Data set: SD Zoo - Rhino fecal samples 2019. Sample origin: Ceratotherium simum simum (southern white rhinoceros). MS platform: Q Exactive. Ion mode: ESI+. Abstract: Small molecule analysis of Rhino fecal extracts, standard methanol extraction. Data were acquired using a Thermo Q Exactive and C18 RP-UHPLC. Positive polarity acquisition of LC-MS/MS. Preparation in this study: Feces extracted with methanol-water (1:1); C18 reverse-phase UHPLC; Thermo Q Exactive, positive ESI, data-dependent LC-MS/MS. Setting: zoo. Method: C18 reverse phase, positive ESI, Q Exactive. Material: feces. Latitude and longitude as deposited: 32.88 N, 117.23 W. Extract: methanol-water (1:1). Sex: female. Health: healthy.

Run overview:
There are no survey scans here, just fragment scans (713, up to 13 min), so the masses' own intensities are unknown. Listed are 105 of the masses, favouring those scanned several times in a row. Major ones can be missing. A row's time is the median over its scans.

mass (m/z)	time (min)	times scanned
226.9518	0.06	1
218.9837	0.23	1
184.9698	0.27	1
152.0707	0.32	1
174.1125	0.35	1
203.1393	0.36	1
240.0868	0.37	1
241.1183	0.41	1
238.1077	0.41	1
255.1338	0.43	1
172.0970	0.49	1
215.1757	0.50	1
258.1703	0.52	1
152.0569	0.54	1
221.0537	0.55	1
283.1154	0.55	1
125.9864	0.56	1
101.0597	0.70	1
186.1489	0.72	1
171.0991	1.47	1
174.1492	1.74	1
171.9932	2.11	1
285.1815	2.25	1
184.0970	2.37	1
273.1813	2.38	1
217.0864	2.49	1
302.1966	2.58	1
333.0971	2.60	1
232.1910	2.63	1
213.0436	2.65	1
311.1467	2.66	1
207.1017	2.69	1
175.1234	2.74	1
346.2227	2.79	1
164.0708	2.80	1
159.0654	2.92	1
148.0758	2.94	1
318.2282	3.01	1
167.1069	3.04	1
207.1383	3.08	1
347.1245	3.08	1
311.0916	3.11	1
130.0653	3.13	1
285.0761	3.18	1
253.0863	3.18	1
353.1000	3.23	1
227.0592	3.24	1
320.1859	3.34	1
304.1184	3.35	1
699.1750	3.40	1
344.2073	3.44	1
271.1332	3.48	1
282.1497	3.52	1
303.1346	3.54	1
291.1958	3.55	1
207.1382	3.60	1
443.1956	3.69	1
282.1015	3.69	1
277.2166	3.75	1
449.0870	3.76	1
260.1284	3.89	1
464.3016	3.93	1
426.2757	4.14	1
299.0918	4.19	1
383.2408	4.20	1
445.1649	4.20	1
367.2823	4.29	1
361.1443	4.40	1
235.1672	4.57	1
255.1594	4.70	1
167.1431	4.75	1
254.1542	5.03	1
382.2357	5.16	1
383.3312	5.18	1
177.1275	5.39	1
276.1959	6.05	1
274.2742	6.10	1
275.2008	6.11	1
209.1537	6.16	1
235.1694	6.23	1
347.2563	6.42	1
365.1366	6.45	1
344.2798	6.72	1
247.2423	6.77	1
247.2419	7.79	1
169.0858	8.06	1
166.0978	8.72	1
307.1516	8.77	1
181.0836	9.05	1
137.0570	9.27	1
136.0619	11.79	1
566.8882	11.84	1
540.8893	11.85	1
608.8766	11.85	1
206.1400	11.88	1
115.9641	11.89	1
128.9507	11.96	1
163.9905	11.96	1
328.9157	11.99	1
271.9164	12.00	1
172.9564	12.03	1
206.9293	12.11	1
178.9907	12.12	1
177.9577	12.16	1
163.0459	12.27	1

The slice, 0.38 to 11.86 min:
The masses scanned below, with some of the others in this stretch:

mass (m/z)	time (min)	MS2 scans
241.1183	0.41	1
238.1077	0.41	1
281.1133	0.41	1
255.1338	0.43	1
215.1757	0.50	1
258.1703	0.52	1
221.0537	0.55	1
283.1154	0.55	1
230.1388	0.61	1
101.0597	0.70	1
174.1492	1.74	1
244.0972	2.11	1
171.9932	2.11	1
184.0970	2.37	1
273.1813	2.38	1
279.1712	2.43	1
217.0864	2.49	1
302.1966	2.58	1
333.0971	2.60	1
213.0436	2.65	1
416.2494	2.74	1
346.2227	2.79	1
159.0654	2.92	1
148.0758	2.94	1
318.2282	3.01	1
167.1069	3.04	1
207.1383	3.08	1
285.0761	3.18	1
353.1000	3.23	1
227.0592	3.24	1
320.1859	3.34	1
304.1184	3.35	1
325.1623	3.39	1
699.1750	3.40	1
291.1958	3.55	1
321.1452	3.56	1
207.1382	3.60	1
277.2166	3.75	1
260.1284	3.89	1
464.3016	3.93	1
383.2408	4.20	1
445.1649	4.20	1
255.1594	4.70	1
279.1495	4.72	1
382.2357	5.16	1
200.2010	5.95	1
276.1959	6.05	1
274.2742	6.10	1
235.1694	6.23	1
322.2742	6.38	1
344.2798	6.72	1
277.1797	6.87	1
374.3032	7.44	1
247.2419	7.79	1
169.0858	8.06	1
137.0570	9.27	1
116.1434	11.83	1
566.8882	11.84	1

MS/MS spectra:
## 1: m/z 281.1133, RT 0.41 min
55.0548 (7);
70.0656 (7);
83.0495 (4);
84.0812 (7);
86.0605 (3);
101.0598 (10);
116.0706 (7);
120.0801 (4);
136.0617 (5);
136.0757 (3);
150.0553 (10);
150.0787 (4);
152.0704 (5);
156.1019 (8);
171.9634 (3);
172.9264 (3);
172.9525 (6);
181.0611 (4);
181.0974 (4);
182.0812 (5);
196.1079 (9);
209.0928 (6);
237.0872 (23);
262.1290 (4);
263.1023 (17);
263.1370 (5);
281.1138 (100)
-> Likely formula C13H16N2O5 ([M+H]+, ion C13H17N2O5+).

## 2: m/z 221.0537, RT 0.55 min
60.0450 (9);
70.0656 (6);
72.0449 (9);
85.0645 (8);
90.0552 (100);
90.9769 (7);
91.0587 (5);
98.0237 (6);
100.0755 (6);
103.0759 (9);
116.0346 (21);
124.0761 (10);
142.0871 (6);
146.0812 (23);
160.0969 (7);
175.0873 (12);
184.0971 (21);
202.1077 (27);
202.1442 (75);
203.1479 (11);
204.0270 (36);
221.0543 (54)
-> Precursor loses NH3 to 204.0270. Composition C8H10N2NaO4+; not identified further. This ion alone may not settle the call.

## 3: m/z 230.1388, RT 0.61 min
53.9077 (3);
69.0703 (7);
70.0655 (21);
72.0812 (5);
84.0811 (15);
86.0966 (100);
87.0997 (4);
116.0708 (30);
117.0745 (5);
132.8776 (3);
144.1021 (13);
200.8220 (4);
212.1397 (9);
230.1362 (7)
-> Composition C11H20NO4+; not identified further. Likely class: Carboxylic acids and derivatives.

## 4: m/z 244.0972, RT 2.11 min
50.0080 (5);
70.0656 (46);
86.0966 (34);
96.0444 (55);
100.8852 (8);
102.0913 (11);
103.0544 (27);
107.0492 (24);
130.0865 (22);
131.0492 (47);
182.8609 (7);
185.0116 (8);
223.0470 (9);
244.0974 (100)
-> Tentative composition C14H14NO3+.

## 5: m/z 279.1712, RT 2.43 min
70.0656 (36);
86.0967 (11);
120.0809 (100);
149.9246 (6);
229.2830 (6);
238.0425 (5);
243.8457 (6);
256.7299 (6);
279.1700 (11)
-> Likely formula C15H22N2O3 ([M+H]+, ion C15H23N2O3+).

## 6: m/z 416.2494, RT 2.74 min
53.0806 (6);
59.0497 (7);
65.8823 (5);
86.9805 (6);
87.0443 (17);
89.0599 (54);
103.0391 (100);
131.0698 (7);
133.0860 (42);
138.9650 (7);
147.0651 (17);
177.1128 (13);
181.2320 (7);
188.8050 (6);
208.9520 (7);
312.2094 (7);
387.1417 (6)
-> Likely formula C17H34O10 ([M+NH4]+, ion C17H38NO10+).
Candidates for C17H34O10 [M+NH4]+, with the chance of each:
  COC(=O)COCCOCCOCCOCCOCCOCCOCCO: 37%
  O=C(O)CCOCCOCCOCCOCCOCCOCCOCCO: 7%
  none of these: 56%

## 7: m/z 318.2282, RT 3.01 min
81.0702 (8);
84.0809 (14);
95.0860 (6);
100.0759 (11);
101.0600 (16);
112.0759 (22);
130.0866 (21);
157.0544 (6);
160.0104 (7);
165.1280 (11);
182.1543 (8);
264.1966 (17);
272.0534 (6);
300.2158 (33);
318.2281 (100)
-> Precursor loses 3 H2O to 264.1966. Likely formula C16H31NO5 ([M+H]+, ion C16H32NO5+).

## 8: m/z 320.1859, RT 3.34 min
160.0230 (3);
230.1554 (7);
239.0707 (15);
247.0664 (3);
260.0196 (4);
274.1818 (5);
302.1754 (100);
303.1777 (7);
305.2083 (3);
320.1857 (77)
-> Composition C18H26NO4+; not identified further.
Candidates for C18H25NO4 [M+H]+, with the chance of each:
  CC1=CC2(CCCCN3C(C4CC(C)C(=O)O4)CCC32)OC1=O: 13%
  none of these: 87%

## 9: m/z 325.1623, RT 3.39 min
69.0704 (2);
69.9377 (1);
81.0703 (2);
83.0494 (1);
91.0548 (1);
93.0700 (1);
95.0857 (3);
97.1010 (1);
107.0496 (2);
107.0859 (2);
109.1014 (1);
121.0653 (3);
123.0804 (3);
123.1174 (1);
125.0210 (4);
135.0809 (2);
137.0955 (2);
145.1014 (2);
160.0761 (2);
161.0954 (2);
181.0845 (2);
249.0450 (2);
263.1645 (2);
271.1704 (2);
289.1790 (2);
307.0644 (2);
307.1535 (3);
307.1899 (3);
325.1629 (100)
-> Composition C15H26NaO6+; not identified further.

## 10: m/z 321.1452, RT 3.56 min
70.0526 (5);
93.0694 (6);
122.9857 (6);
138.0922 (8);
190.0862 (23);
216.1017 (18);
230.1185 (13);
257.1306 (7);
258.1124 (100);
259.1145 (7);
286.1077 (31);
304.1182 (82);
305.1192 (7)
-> Composition C16H21N2O5+; not identified further.

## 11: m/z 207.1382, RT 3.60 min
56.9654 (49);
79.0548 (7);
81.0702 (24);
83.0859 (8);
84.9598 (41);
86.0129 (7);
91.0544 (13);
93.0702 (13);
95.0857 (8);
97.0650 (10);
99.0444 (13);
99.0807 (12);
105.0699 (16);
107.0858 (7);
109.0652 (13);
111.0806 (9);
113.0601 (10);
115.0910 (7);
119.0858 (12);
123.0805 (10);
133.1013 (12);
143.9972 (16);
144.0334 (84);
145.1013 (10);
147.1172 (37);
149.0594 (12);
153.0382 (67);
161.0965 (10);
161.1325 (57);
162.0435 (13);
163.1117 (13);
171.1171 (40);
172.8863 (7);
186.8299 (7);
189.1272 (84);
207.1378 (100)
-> Precursor loses H2O to 189.1272, 2 H2O to 171.1171, CH2O2 to 161.1325, C2H4O2 to 147.1172. Composition C13H19O2+; not identified further.

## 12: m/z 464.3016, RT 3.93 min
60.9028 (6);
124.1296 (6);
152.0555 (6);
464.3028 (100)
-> Tentative composition C26H42NO6+.

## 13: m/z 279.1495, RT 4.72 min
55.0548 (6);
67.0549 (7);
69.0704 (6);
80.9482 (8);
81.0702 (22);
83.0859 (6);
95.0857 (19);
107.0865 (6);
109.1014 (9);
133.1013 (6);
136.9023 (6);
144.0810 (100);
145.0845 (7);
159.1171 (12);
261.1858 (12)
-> Level 4: C18H18N2O | [M+H]+.

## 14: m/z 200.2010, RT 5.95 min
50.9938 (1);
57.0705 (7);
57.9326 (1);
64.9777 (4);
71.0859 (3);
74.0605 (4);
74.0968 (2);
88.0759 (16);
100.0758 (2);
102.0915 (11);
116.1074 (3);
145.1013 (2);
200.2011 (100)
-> Likely formula C12H25NO ([M+H]+, ion C12H26NO+). Likely class: Fatty Acyls.
Candidates for C12H25NO [M+H]+, with the chance of each:
  Dodecanamide, CCCCCCCCCCCC(N)=O: 38%
  N,N-Dimethyldecanamide, CCCCCCCCCC(=O)N(C)C: 6%
  none of these: 56%

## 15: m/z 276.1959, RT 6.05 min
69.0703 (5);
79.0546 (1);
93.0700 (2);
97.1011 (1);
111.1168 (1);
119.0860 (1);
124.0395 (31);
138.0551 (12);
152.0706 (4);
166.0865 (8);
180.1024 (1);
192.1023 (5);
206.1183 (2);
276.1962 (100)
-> Composition C17H26NO2+; not identified further.

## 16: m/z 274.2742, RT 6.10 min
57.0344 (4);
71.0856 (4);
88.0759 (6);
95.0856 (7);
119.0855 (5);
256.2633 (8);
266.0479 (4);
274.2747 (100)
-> Composition C16H36NO2+; not identified further.

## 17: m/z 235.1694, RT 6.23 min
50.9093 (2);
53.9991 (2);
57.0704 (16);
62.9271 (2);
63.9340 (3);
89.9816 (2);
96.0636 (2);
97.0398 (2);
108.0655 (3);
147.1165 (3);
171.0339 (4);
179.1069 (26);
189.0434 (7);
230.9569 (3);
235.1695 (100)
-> Likely formula C15H22O2 ([M+H]+, ion C15H23O2+).
Candidates for C15H22O2 [M+H]+, with the chance of each:
  3,5-Ditert-butyl-4-hydroxybenzaldehyde, CC(C)(C)c1cc(C=O)cc(C(C)(C)C)c1O: 29%
  3,5-Di-tert-butylsalicylaldehyde, CC(C)(C)c1cc(C=O)c(O)c(C(C)(C)C)c1: 8%
  butan-2-yl 4-tert-butylbenzoate, CCC(C)OC(=O)c1ccc(C(C)(C)C)cc1: 3%
  none of these: 60%

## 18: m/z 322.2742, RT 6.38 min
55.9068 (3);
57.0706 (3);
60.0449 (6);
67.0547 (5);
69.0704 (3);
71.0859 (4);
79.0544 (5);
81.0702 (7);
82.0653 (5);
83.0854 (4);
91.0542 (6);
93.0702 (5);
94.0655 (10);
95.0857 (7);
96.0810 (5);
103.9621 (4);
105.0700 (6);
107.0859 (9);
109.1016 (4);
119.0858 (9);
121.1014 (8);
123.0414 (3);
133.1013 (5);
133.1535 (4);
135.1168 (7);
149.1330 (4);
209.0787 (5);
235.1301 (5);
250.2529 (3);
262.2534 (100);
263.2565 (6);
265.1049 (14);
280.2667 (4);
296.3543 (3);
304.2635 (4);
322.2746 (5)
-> Composition C20H36NO2+; not identified further.

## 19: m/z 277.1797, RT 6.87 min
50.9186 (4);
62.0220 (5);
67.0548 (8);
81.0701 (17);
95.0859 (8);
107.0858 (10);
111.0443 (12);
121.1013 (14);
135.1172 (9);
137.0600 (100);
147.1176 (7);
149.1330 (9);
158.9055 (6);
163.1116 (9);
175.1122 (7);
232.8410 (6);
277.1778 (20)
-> Tentative composition C17H25O3+. This scan alone may not settle the call.

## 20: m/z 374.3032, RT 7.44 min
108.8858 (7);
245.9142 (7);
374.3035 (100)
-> Composition C22H41NNaO2+; not identified further. This ion alone may not settle the call.

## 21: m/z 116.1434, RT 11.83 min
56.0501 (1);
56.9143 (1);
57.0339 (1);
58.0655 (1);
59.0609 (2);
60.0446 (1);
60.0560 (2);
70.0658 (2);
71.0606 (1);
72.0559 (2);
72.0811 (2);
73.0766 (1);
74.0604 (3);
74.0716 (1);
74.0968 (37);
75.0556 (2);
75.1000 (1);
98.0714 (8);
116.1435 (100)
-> Likely formula C7H17N ([M+H]+, ion C7H18N+).

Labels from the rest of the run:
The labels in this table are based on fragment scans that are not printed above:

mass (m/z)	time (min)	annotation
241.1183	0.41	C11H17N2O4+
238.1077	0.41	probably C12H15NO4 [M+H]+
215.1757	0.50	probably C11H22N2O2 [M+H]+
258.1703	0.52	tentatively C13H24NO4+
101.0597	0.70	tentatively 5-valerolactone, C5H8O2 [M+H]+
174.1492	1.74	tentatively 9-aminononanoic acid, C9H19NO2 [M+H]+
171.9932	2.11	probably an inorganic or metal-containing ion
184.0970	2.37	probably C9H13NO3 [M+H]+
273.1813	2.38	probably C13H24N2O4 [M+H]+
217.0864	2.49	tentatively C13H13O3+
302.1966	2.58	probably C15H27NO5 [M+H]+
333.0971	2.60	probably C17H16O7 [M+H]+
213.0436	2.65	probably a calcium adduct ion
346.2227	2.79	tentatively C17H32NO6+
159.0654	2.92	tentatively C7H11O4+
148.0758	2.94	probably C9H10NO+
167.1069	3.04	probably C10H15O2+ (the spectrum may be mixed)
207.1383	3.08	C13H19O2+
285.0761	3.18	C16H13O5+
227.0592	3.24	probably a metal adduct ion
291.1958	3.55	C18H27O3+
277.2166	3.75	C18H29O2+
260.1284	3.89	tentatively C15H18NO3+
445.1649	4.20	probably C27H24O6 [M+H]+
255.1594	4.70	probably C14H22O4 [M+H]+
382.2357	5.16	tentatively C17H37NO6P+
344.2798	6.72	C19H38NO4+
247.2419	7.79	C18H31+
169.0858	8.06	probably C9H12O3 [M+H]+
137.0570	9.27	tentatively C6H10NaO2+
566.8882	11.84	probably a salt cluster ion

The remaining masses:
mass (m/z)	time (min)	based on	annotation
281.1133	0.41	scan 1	probably C13H16N2O5 [M+H]+
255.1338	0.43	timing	probably [M+NH4]+ of the molecule that gives 238.1077 (C12H15NO4)
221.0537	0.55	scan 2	probably C8H10N2NaO4+
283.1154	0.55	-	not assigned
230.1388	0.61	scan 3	C11H20NO4+
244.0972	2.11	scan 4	tentatively C14H14NO3+
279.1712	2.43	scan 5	probably C15H22N2O3 [M+H]+
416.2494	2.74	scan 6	probably C17H34O10 [M+NH4]+
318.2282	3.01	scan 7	probably C16H31NO5 [M+H]+
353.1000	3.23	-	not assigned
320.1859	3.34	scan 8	C18H26NO4+
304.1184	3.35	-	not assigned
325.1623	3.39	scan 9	C15H26NaO6+
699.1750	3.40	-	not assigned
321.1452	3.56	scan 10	C16H21N2O5+
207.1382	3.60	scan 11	C13H19O2+
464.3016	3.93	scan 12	tentatively C26H42NO6+
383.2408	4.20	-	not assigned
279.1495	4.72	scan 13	probably C18H18N2O [M+H]+
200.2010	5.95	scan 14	probably C12H25NO [M+H]+
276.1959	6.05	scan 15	C17H26NO2+
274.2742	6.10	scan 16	C16H36NO2+
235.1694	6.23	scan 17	probably C15H22O2 [M+H]+
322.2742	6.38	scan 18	C20H36NO2+
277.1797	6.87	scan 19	tentatively C17H25O3+
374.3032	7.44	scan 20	probably C22H41NNaO2+
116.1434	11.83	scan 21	probably C7H17N [M+H]+

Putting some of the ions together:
- At 0.41 min, 2 masses probably come from one molecule, C12H15NO4: 238.1077 [M+H]+ and 255.1338 [M+NH4]+.